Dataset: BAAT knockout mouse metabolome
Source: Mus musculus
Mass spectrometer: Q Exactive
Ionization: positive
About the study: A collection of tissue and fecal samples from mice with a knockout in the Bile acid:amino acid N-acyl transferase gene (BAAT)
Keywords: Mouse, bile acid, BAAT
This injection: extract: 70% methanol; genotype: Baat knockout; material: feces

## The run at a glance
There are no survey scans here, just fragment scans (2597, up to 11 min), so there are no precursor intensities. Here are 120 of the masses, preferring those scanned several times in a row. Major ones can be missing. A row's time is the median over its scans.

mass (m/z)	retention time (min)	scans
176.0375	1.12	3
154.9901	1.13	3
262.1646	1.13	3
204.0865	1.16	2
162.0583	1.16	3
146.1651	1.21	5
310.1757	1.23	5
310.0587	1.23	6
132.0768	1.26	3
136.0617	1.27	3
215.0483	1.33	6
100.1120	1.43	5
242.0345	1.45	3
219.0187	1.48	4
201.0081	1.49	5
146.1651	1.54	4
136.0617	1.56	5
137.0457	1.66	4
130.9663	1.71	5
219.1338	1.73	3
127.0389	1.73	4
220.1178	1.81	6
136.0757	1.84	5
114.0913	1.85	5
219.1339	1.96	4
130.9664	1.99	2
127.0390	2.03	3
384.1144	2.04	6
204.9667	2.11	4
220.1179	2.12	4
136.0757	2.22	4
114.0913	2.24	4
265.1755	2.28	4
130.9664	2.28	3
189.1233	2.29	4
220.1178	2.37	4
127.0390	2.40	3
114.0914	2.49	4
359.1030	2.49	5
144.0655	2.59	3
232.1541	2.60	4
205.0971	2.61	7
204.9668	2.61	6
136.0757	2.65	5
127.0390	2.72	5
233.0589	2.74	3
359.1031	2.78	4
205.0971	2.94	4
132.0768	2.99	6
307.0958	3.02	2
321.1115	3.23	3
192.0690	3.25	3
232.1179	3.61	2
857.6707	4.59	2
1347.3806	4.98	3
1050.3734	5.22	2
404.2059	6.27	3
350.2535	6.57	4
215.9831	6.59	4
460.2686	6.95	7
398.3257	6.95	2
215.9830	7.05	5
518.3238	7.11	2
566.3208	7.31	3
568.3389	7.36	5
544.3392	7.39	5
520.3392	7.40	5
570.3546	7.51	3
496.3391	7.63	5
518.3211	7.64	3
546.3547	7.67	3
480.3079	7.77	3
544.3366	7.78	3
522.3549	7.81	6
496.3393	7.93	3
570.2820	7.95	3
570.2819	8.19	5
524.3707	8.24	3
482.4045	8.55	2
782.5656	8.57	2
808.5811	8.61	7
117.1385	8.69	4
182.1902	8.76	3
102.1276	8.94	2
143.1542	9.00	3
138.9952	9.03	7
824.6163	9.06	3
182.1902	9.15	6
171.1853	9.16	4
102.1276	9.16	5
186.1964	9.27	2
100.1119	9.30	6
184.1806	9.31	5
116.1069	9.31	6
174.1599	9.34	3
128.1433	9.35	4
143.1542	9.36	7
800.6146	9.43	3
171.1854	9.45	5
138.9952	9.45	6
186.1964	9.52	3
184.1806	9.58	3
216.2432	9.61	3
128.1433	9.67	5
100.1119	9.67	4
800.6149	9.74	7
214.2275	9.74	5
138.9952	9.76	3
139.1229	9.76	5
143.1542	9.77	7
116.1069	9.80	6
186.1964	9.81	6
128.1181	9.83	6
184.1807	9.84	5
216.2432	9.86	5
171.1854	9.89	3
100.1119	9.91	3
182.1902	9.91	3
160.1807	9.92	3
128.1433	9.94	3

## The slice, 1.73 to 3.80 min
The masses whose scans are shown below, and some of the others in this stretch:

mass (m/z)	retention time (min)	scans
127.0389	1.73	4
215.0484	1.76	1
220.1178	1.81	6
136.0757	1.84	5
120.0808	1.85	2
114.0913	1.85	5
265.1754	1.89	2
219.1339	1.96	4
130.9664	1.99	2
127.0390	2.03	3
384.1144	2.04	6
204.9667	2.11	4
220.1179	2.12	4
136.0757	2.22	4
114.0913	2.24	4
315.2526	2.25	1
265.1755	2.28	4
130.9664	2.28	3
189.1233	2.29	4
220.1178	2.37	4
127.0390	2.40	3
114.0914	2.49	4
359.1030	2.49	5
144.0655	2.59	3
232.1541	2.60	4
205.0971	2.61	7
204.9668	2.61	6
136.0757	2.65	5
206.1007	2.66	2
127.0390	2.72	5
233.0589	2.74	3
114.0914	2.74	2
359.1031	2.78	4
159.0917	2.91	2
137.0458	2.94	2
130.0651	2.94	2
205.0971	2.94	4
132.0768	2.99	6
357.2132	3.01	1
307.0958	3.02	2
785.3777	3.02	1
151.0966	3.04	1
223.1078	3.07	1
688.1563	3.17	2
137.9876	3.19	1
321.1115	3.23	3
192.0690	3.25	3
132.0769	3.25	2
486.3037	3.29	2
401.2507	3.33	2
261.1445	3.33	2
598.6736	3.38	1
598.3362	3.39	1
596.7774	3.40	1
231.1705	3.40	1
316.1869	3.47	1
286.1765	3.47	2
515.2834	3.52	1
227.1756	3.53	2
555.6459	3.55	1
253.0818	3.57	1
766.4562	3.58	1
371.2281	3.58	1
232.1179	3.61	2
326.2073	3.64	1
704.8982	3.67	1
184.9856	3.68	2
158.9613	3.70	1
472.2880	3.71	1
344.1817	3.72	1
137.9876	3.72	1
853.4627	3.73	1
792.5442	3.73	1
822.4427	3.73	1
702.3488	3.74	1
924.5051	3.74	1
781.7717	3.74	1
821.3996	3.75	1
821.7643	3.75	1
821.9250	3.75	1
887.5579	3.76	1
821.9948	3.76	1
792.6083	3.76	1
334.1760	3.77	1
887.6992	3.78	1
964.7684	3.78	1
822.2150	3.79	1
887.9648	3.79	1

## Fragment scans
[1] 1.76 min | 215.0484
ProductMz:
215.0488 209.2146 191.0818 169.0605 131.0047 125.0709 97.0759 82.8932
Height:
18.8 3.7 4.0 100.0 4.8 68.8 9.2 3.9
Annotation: Ion formula probably C8H11N2O3S+.
Assigned peaks:
- 215.0488: C8H11N2O3S+ (precursor)
- 169.0605: C7H9N2O3+ (CH2S lost)
- 125.0709: C6H9N2O+ (C2H2O2S lost)
- 97.0759: C5H9N2+

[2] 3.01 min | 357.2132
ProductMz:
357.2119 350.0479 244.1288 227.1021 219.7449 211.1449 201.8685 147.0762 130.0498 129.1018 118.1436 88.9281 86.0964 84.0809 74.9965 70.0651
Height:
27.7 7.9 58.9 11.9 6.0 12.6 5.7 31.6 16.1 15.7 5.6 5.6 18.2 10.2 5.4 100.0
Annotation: Likely formula C16H28N4O5 ([M+H]+, ion C16H29N4O5+).
Chance of each structure for C16H28N4O5 [M+H]+:
- Leu-Pro-Gln, CC(C)CC(N)C(=O)N1CCCC1C(=O)NC(CCC(N)=O)C(=O)O (24%)
- Ile-Pro-Gln, CCC(C)C(N)C(=O)N1CCCC1C(=O)NC(CCC(N)=O)C(=O)O (15%)
- not listed (61%)
Assigned peaks:
- 357.2119: C16H29N4O5+ (precursor)
- 244.1288: C10H18N3O4+
- 227.1021: C10H15N2O4+
- 211.1449: C11H19N2O2+
- 147.0762: C5H11N2O3+
- 130.0498: C5H8NO3+
- 129.1018: C6H13N2O+
- 86.0964: C5H12N+
- 84.0809: C5H10N+
- 70.0651: C4H8N+

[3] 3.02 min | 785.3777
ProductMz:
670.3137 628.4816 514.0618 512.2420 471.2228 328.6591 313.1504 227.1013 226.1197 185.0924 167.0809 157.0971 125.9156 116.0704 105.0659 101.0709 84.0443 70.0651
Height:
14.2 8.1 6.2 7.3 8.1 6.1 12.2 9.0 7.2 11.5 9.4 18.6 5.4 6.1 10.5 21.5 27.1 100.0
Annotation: Low-mass fragments fit 167.0809 C8H11N2O2+, 157.0971 C7H13N2O2+, 116.0704 C5H10NO2+, 105.0659 C3H9N2O2+, 101.0709 C4H9N2O+, 84.0443 C4H6NO+, 70.0651 C4H8N+. Commonly read as 84.0443 (glutamate or glutamine fragment), 70.0651 (proline immonium), though other structures fit. No formula scored well. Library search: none.

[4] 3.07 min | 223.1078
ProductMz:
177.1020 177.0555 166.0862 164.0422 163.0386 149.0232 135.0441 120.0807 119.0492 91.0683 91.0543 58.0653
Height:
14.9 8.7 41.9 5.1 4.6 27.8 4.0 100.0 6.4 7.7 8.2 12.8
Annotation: [M+H]+ of C11H14N2O3; probably Glycyl-phenylalanine, NCC(=O)NC(Cc1ccccc1)C(=O)O or a near isomer. Class: Carboxylic acids and derivatives.
Assigned peaks:
- 177.1020: C10H13N2O+ (CH2O2 lost)
- 166.0862: C9H12NO2+ (C2H3NO lost)
- 163.0386: C9H7O3+ (C2H8N2 lost)
- 149.0232: C8H5O3+ (C3H10N2 lost)
- 120.0807: C8H10N+
- 119.0492: C8H7O+
- 91.0543: C7H7+
- 58.0653: C3H8N+

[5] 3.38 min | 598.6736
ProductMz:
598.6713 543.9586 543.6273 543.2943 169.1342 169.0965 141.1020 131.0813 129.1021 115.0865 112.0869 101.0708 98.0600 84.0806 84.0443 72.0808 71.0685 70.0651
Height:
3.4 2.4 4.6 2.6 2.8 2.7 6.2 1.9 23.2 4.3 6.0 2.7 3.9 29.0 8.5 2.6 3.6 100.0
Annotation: Low-mass fragments fit 141.1020 C7H13N2O+, 129.1021 C6H13N2O+, 112.0869 C5H10N3+, 84.0806 C5H10N+, 84.0443 C4H6NO+, 70.0651 C4H8N+. Commonly read as 84.0806 (lysine or pipecolate immonium), 70.0651 (proline immonium), though other structures fit. No formula scored well. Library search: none.

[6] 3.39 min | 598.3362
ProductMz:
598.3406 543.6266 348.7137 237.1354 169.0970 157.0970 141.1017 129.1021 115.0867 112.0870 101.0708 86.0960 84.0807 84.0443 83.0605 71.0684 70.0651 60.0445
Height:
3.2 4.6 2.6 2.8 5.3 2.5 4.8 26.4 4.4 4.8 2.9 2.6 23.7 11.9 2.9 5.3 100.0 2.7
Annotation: Low-mass fragments fit 169.0970 C8H13N2O2+, 129.1021 C6H13N2O+, 84.0807 C5H10N+, 84.0443 C4H6NO+, 70.0651 C4H8N+. Commonly read as 84.0807 (lysine or pipecolate immonium), 70.0651 (proline immonium), though other structures fit. No formula scored well. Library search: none.

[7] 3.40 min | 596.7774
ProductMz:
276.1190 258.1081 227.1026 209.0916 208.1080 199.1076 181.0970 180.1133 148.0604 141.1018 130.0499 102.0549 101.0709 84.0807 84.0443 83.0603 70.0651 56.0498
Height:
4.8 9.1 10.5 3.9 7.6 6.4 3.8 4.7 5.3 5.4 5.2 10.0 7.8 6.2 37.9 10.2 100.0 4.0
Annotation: Low-mass fragments fit 148.0604 C5H10NO4+, 141.1018 C7H13N2O+, 130.0499 C5H8NO3+, 102.0549 C4H8NO2+, 101.0709 C4H9N2O+, 84.0807 C5H10N+, 84.0443 C4H6NO+, 83.0603 C4H7N2+, 70.0651 C4H8N+. Commonly read as 84.0443 (glutamate or glutamine fragment), 70.0651 (proline immonium), though other structures fit. No formula scored well. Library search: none.

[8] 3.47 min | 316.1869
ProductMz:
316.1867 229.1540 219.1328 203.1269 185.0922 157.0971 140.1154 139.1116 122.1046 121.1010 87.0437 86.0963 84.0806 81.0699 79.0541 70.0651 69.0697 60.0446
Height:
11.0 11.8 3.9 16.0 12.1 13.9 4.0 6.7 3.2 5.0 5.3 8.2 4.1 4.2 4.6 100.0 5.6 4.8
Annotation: Tentatively Ser-Pro-Ile, CCC(C)C(NC(=O)C1CCCN1C(=O)C(N)CO)C(=O)O or a related isomer (C14H25N3O5, [M+H]+).
Chance of each structure for C14H25N3O5 [M+H]+:
- Ser-Pro-Ile, CCC(C)C(NC(=O)C1CCCN1C(=O)C(N)CO)C(=O)O (12%)
- Ser-Pro-Leu, CC(C)CC(NC(=O)C1CCCN1C(=O)C(N)CO)C(=O)O (5%)
- not listed (83%)
Assigned peaks:
- 316.1867: C14H26N3O5+ (precursor)
- 229.1540: C11H21N2O3+ (C3H5NO2 lost)
- 203.1269: C10H19O4+
- 185.0922: C8H13N2O3+
- 157.0971: C7H13N2O2+
- 139.1116: C9H15O+
- 121.1010: C9H13+
- 87.0437: C4H7O2+
- 86.0963: C5H12N+
- 84.0806: C5H10N+
- 81.0699: C6H9+
- 79.0541: C6H7+
- 70.0651: C4H8N+
- 69.0697: C5H9+
- 60.0446: C2H6NO+

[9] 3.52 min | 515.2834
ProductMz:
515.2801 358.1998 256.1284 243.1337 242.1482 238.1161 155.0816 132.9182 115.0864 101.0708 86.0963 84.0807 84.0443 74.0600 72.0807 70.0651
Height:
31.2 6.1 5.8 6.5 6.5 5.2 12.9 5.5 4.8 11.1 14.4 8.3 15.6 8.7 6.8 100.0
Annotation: Low-mass fragments fit 155.0816 C7H11N2O2+, 101.0708 C4H9N2O+, 86.0963 C5H12N+, 84.0807 C5H10N+, 84.0443 C4H6NO+, 74.0600 C3H8NO+, 72.0807 C4H10N+, 70.0651 C4H8N+. Commonly read as 84.0443 (glutamate or glutamine fragment), 70.0651 (proline immonium), though other structures fit. Ranked ion formulas (unconfirmed): C25H40N4NaO6+, score 0.11. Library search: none.

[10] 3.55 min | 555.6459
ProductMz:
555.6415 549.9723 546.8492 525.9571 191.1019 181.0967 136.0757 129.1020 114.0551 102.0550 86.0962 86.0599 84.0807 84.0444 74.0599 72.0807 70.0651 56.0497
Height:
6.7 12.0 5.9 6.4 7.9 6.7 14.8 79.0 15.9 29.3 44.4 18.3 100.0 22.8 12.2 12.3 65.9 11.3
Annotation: Low-mass fragments fit 136.0757 C8H10NO+, 129.1020 C6H13N2O+, 114.0551 C5H8NO2+, 102.0550 C4H8NO2+, 86.0962 C5H12N+, 86.0599 C4H8NO+, 84.0807 C5H10N+, 84.0444 C4H6NO+, 74.0599 C3H8NO+, 72.0807 C4H10N+, 70.0651 C4H8N+, 56.0497 C3H6N+. Commonly read as 86.0962 (leucine or isoleucine immonium), 84.0807 (lysine or pipecolate immonium), 84.0444 (glutamate or glutamine fragment), though other structures fit. No formula scored well. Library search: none.

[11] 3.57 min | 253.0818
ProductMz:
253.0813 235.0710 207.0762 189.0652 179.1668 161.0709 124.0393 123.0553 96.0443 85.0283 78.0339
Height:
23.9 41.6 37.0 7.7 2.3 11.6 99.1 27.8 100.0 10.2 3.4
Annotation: Likely 2-(pyridine-2-carbonylamino)pentanedioic acid, O=C(O)CCC(NC(=O)c1ccccn1)C(=O)O (C11H12N2O5, [M+H]+).
Chance of each structure for C11H12N2O5 [M+H]+:
- 2-(pyridine-2-carbonylamino)pentanedioic acid, O=C(O)CCC(NC(=O)c1ccccn1)C(=O)O (74%)
- not listed (26%)
Assigned peaks:
- 253.0813: C11H13N2O5+ (precursor)
- 235.0710: C11H11N2O4+ (H2O lost)
- 207.0762: C10H11N2O3+ (CH2O2 lost)
- 189.0652: C10H9N2O2+ (CH2O2 + H2O lost)
- 161.0709: C9H9N2O+ (C2H4O4 lost)
- 124.0393: C6H6NO2+
- 123.0553: C6H7N2O+ (*NC(=O)c1ccccn1)
- 96.0443: C5H6NO+
- 85.0283: C4H5O2+

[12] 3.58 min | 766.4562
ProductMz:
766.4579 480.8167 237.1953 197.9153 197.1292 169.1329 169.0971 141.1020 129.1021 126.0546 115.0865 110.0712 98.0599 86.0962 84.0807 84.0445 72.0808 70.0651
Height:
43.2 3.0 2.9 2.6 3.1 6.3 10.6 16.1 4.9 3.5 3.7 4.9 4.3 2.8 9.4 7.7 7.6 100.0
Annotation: Low-mass fragments fit 169.0971 C8H13N2O2+, 141.1020 C7H13N2O+, 84.0807 C5H10N+, 84.0445 C4H6NO+, 72.0808 C4H10N+, 70.0651 C4H8N+. Commonly read as 70.0651 (proline immonium), though other structures fit. No formula scored well. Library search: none.

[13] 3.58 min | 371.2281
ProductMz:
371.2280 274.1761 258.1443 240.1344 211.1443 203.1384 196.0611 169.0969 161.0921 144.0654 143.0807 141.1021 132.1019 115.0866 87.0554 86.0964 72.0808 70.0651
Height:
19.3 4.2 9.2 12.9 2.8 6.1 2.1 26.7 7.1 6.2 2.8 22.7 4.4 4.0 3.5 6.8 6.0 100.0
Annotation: Likely formula C17H30N4O5 ([M+H]+, ion C17H31N4O5+).
Chance of each structure for C17H30N4O5 [M+H]+:
- COC(=O)C(C)NC(=O)C(NC(=O)C1CCCN1C(=O)C(C)N)C(C)C (in silico) (13%)
- not listed (87%)
Assigned peaks:
- 371.2280: C17H31N4O5+ (precursor)
- 274.1761: C12H24N3O4+ (C5H7NO lost)
- 258.1443: C11H20N3O4+
- 240.1344: C11H18N3O3+
- 203.1384: C9H19N2O3+
- 169.0969: C8H13N2O2+
- 161.0921: C6H13N2O3+
- 144.0654: C6H10NO3+
- 141.1021: C7H13N2O+
- 132.1019: C6H14NO2+
- 115.0866: C5H11N2O+
- 86.0964: C5H12N+
- 72.0808: C4H10N+
- 70.0651: C4H8N+

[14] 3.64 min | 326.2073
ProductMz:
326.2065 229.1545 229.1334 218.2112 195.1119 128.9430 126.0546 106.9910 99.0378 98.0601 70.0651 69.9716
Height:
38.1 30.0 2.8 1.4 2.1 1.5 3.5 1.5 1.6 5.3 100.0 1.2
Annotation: Tentatively Pro-Pro-Ile, CCC(C)C(NC(=O)C1CCCN1C(=O)C1CCCN1)C(=O)O or a related isomer (C16H27N3O4, [M+H]+).
Chance of each structure for C16H27N3O4 [M+H]+:
- Pro-Pro-Ile, CCC(C)C(NC(=O)C1CCCN1C(=O)C1CCCN1)C(=O)O (10%)
- Pro-Pro-Leu, CC(C)CC(NC(=O)C1CCCN1C(=O)C1CCCN1)C(=O)O (8%)
- not listed (82%)
Assigned peaks:
- 326.2065: C16H28N3O4+ (precursor)
- 229.1545: C11H21N2O3+ (C5H7NO lost)
- 98.0601: C5H8NO+
- 70.0651: C4H8N+

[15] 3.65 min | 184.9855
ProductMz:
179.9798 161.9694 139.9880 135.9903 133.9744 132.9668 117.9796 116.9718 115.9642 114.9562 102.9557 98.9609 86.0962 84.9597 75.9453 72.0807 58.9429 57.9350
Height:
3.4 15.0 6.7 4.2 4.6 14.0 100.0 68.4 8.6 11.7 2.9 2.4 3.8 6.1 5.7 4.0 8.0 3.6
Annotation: Likely inorganic or metal-containing ion.

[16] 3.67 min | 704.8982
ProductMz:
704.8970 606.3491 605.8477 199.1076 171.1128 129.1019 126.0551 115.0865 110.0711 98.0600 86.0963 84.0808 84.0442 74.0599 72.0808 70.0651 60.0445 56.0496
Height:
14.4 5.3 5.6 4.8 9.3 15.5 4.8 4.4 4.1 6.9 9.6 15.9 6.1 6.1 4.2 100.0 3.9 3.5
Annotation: Low-mass fragments fit 171.1128 C8H15N2O2+, 129.1019 C6H13N2O+, 98.0600 C5H8NO+, 86.0963 C5H12N+, 84.0808 C5H10N+, 84.0442 C4H6NO+, 74.0599 C3H8NO+, 70.0651 C4H8N+. Commonly read as 84.0808 (lysine or pipecolate immonium), 70.0651 (proline immonium), though other structures fit. No formula scored well. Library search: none.

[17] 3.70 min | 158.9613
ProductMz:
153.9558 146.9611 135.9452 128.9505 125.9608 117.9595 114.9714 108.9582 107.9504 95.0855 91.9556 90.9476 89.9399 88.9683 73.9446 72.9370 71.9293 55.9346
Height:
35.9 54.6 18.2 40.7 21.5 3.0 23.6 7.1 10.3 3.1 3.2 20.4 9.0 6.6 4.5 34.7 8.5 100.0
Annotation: Likely salt cluster ion.

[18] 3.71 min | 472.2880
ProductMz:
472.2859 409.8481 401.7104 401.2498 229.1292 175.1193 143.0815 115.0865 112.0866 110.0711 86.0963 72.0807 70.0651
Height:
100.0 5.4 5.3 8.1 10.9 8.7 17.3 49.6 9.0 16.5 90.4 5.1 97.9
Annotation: Low-mass fragments fit 143.0815 C6H11N2O2+, 115.0865 C5H11N2O+, 112.0866 C5H10N3+, 110.0711 C5H8N3+, 86.0963 C5H12N+, 72.0807 C4H10N+, 70.0651 C4H8N+. Commonly read as 110.0711 (histidine immonium), 86.0963 (leucine or isoleucine immonium), 70.0651 (proline immonium), though other structures fit. No formula scored well. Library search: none.

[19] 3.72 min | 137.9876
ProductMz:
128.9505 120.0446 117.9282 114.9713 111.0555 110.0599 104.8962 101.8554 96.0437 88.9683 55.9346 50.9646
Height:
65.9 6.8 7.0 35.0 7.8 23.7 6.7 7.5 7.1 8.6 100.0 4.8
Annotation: Likely inorganic or metal-containing ion.

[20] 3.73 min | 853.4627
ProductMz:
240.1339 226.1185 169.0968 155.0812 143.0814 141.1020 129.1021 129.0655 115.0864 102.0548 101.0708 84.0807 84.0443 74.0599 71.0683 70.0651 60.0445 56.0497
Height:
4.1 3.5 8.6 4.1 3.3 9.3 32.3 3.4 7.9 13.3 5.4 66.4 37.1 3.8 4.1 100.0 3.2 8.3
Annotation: Low-mass fragments fit 169.0968 C8H13N2O2+, 141.1020 C7H13N2O+, 129.1021 C6H13N2O+, 115.0864 C5H11N2O+, 102.0548 C4H8NO2+, 101.0708 C4H9N2O+, 84.0807 C5H10N+, 84.0443 C4H6NO+, 70.0651 C4H8N+, 56.0497 C3H6N+. Commonly read as 84.0807 (lysine or pipecolate immonium), 84.0443 (glutamate or glutamine fragment), 70.0651 (proline immonium), though other structures fit. No formula scored well. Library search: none.

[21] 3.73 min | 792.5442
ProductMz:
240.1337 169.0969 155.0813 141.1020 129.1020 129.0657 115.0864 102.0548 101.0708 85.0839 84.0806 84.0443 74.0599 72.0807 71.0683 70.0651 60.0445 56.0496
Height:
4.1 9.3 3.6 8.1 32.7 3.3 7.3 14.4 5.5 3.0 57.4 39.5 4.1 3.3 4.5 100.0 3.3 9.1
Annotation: Low-mass fragments fit 169.0969 C8H13N2O2+, 141.1020 C7H13N2O+, 129.1020 C6H13N2O+, 115.0864 C5H11N2O+, 102.0548 C4H8NO2+, 101.0708 C4H9N2O+, 84.0806 C5H10N+, 84.0443 C4H6NO+, 70.0651 C4H8N+, 56.0496 C3H6N+. Commonly read as 84.0806 (lysine or pipecolate immonium), 84.0443 (glutamate or glutamine fragment), 70.0651 (proline immonium), though other structures fit. No formula scored well. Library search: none.

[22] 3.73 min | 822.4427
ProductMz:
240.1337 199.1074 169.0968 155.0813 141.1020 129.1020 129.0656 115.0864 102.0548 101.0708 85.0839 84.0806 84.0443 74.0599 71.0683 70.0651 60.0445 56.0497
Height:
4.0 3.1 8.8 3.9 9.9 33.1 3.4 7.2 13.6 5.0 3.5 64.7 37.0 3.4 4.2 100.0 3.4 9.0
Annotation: Ion formula probably C47H60N5O8+.
Assigned peaks:
- 169.0968: C8H13N2O2+
- 141.1020: C7H13N2O+
- 129.1020: C6H13N2O+
- 115.0864: C5H11N2O+
- 102.0548: C4H8NO2+
- 101.0708: C4H9N2O+
- 84.0806: C5H10N+
- 84.0443: C4H6NO+
- 70.0651: C4H8N+
- 56.0497: C3H6N+

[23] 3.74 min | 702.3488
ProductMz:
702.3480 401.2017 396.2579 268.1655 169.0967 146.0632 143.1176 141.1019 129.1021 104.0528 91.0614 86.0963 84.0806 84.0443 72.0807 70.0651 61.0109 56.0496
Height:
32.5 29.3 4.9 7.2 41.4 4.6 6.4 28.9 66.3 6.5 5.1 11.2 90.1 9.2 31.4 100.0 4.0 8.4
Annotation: Likely formula C30H51N7O10S ([M+H]+, ion C30H52N7O10S+).
Assigned peaks:
- 702.3480: C30H52N7O10S+ (precursor)
- 396.2579: C18H38NO8+
- 268.1655: C13H22N3O3+
- 169.0967: C8H13N2O2+
- 146.0632: C6H12NOS+
- 143.1176: C7H15N2O+
- 141.1019: C7H13N2O+
- 129.1021: C6H13N2O+
- 104.0528: C4H10NS+
- 86.0963: C5H12N+
- 84.0806: C5H10N+
- 84.0443: C4H6NO+
- 72.0807: C4H10N+
- 70.0651: C4H8N+
- 56.0496: C3H6N+

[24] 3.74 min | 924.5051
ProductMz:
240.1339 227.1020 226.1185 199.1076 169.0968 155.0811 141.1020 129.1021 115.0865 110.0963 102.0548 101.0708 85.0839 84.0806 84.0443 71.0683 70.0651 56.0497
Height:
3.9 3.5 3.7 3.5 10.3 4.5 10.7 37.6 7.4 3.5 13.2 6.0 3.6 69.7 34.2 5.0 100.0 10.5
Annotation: Low-mass fragments fit 169.0968 C8H13N2O2+, 141.1020 C7H13N2O+, 129.1021 C6H13N2O+, 115.0865 C5H11N2O+, 102.0548 C4H8NO2+, 101.0708 C4H9N2O+, 84.0806 C5H10N+, 84.0443 C4H6NO+, 70.0651 C4H8N+, 56.0497 C3H6N+. Commonly read as 84.0806 (lysine or pipecolate immonium), 84.0443 (glutamate or glutamine fragment), 70.0651 (proline immonium), though other structures fit. No formula scored well. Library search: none.

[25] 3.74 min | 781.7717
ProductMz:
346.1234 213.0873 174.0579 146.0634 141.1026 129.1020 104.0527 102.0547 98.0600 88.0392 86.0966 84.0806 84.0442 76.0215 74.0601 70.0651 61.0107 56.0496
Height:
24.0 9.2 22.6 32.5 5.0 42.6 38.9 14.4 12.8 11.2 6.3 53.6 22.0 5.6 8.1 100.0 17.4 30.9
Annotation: Low-mass fragments fit 129.1020 C6H13N2O+, 102.0547 C4H8NO2+, 98.0600 C5H8NO+, 88.0392 C3H6NO2+, 86.0966 C5H12N+, 84.0806 C5H10N+, 84.0442 C4H6NO+, 74.0601 C3H8NO+, 70.0651 C4H8N+, 56.0496 C3H6N+. Commonly read as 84.0806 (lysine or pipecolate immonium), 84.0442 (glutamate or glutamine fragment), 70.0651 (proline immonium), though other structures fit. No formula scored well. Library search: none.

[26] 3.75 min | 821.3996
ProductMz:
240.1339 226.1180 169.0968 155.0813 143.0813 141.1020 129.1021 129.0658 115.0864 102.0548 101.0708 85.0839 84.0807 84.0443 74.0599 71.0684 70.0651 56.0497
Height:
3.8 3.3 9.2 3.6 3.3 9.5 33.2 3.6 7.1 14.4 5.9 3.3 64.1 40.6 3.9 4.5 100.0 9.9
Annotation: Low-mass fragments fit 169.0968 C8H13N2O2+, 141.1020 C7H13N2O+, 129.1021 C6H13N2O+, 115.0864 C5H11N2O+, 102.0548 C4H8NO2+, 101.0708 C4H9N2O+, 84.0807 C5H10N+, 84.0443 C4H6NO+, 70.0651 C4H8N+, 56.0497 C3H6N+. Commonly read as 84.0807 (lysine or pipecolate immonium), 84.0443 (glutamate or glutamine fragment), 70.0651 (proline immonium), though other structures fit. No formula scored well. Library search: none.

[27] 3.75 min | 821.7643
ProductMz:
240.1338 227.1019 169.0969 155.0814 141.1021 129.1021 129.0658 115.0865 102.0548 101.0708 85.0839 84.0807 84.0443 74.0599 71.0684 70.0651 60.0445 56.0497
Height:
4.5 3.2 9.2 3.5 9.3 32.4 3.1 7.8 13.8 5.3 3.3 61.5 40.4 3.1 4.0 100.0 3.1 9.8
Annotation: Low-mass fragments fit 169.0969 C8H13N2O2+, 141.1021 C7H13N2O+, 129.1021 C6H13N2O+, 115.0865 C5H11N2O+, 102.0548 C4H8NO2+, 101.0708 C4H9N2O+, 84.0807 C5H10N+, 84.0443 C4H6NO+, 70.0651 C4H8N+, 56.0497 C3H6N+. Commonly read as 84.0807 (lysine or pipecolate immonium), 84.0443 (glutamate or glutamine fragment), 70.0651 (proline immonium), though other structures fit. No formula scored well. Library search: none.

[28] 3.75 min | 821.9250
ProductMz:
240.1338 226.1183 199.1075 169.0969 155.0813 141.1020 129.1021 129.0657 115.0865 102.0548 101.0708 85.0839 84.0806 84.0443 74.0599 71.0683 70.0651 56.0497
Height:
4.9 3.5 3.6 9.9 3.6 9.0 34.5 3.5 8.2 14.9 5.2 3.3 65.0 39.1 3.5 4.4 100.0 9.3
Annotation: Low-mass fragments fit 169.0969 C8H13N2O2+, 141.1020 C7H13N2O+, 129.1021 C6H13N2O+, 115.0865 C5H11N2O+, 102.0548 C4H8NO2+, 101.0708 C4H9N2O+, 84.0806 C5H10N+, 84.0443 C4H6NO+, 70.0651 C4H8N+, 56.0497 C3H6N+. Commonly read as 84.0806 (lysine or pipecolate immonium), 84.0443 (glutamate or glutamine fragment), 70.0651 (proline immonium), though other structures fit. No formula scored well. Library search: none.

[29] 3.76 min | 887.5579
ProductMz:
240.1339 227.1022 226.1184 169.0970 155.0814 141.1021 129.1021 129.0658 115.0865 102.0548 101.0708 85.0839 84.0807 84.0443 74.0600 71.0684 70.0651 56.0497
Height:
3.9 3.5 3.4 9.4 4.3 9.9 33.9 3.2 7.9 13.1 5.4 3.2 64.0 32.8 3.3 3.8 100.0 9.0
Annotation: Ion formula probably C40H75N10O12+. This ion alone may not settle the call.
Assigned peaks:
- 169.0970: C8H13N2O2+
- 155.0814: C7H11N2O2+
- 141.1021: C7H13N2O+
- 129.1021: C6H13N2O+
- 115.0865: C5H11N2O+
- 102.0548: C4H8NO2+
- 101.0708: C4H9N2O+
- 84.0807: C5H10N+
- 84.0443: C4H6NO+
- 70.0651: C4H8N+
- 56.0497: C3H6N+

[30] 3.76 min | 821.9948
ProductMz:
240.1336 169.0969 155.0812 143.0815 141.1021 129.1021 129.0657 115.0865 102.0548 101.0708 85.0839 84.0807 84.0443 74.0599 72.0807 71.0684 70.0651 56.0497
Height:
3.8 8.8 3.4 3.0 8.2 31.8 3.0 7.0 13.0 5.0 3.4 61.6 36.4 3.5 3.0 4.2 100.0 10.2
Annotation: Low-mass fragments fit 169.0969 C8H13N2O2+, 141.1021 C7H13N2O+, 129.1021 C6H13N2O+, 115.0865 C5H11N2O+, 102.0548 C4H8NO2+, 101.0708 C4H9N2O+, 84.0807 C5H10N+, 84.0443 C4H6NO+, 70.0651 C4H8N+, 56.0497 C3H6N+. Commonly read as 84.0807 (lysine or pipecolate immonium), 84.0443 (glutamate or glutamine fragment), 70.0651 (proline immonium), though other structures fit. No formula scored well. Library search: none.

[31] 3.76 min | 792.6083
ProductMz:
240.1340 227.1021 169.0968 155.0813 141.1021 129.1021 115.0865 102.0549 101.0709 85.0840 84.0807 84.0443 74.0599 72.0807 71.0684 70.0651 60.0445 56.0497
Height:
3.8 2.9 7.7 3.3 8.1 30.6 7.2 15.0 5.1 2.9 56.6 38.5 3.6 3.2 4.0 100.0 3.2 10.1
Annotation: Low-mass fragments fit 169.0968 C8H13N2O2+, 141.1021 C7H13N2O+, 129.1021 C6H13N2O+, 115.0865 C5H11N2O+, 102.0549 C4H8NO2+, 101.0709 C4H9N2O+, 84.0807 C5H10N+, 84.0443 C4H6NO+, 70.0651 C4H8N+, 56.0497 C3H6N+. Commonly read as 84.0807 (lysine or pipecolate immonium), 84.0443 (glutamate or glutamine fragment), 70.0651 (proline immonium), though other structures fit. No formula scored well. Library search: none.

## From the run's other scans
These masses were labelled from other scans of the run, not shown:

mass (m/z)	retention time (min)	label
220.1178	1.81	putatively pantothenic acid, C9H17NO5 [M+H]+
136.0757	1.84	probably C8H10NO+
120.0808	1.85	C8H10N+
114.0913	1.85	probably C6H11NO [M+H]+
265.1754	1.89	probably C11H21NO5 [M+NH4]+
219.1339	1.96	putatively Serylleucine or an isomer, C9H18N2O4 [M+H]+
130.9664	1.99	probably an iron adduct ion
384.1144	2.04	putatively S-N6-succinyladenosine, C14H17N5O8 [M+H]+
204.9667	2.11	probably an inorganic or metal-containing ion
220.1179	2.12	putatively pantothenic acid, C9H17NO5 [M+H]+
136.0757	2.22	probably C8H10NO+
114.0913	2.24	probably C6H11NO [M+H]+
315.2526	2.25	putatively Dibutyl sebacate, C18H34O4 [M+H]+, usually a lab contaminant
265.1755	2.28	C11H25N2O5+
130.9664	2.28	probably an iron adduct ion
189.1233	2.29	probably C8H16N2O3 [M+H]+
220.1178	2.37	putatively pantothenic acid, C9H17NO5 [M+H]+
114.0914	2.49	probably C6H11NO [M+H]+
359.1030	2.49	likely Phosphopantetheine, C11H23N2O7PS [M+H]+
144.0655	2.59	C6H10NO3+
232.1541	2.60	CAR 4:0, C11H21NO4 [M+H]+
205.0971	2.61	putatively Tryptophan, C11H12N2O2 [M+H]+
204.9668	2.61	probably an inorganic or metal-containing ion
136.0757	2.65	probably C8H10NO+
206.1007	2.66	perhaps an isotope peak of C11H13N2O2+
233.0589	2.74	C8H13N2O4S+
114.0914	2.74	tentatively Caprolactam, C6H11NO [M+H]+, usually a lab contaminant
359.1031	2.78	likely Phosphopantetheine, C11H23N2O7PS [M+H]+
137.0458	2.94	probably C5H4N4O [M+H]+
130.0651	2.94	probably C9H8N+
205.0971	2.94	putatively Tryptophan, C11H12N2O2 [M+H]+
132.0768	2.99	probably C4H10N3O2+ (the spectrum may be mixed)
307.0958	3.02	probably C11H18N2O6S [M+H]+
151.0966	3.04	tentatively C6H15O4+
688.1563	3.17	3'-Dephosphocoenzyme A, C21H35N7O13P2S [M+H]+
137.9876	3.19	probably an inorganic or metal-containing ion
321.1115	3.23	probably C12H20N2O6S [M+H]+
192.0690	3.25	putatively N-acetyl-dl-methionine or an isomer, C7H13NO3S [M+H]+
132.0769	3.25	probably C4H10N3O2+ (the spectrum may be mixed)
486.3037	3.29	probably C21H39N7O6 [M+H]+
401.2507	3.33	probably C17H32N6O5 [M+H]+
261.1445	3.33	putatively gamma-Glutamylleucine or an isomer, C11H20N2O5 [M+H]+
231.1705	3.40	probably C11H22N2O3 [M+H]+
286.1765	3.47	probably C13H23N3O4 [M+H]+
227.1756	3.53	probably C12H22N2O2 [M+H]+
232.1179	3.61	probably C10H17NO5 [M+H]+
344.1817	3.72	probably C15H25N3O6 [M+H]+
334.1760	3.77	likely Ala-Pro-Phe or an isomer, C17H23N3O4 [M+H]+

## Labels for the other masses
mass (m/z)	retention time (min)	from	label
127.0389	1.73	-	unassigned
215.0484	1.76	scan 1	tentatively C8H11N2O3S+
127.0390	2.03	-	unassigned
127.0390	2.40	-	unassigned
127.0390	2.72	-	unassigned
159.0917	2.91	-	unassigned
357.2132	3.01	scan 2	probably C16H28N4O5 [M+H]+
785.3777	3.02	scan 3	unassigned
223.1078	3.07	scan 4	likely Glycyl-phenylalanine or an isomer, C11H14N2O3 [M+H]+
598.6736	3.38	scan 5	unassigned
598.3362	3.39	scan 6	unassigned
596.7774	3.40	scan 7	unassigned
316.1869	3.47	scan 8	tentatively Ser-Pro-Ile or an isomer, C14H25N3O5 [M+H]+
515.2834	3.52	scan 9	unassigned
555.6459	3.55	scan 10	unassigned
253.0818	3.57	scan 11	likely 2-(pyridine-2-carbonylamino)pentanedioic acid, C11H12N2O5 [M+H]+
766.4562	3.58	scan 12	unassigned
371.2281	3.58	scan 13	probably C17H30N4O5 [M+H]+
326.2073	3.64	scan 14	tentatively Pro-Pro-Ile or an isomer, C16H27N3O4 [M+H]+
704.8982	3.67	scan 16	unassigned
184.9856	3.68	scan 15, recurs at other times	probably an inorganic or metal-containing ion (perhaps background, or a peak's tail)
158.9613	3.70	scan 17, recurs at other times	probably a salt cluster ion (perhaps background, or a peak's tail)
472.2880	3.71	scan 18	unassigned
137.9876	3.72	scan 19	probably an inorganic or metal-containing ion
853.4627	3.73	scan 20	unassigned
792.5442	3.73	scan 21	unassigned
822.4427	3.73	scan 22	tentatively C47H60N5O8+
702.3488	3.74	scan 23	probably C30H51N7O10S [M+H]+
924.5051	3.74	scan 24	unassigned
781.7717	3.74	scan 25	unassigned
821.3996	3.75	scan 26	unassigned
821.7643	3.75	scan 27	unassigned
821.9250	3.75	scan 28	unassigned
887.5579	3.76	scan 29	tentatively C40H75N10O12+
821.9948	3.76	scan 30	unassigned
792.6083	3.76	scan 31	unassigned
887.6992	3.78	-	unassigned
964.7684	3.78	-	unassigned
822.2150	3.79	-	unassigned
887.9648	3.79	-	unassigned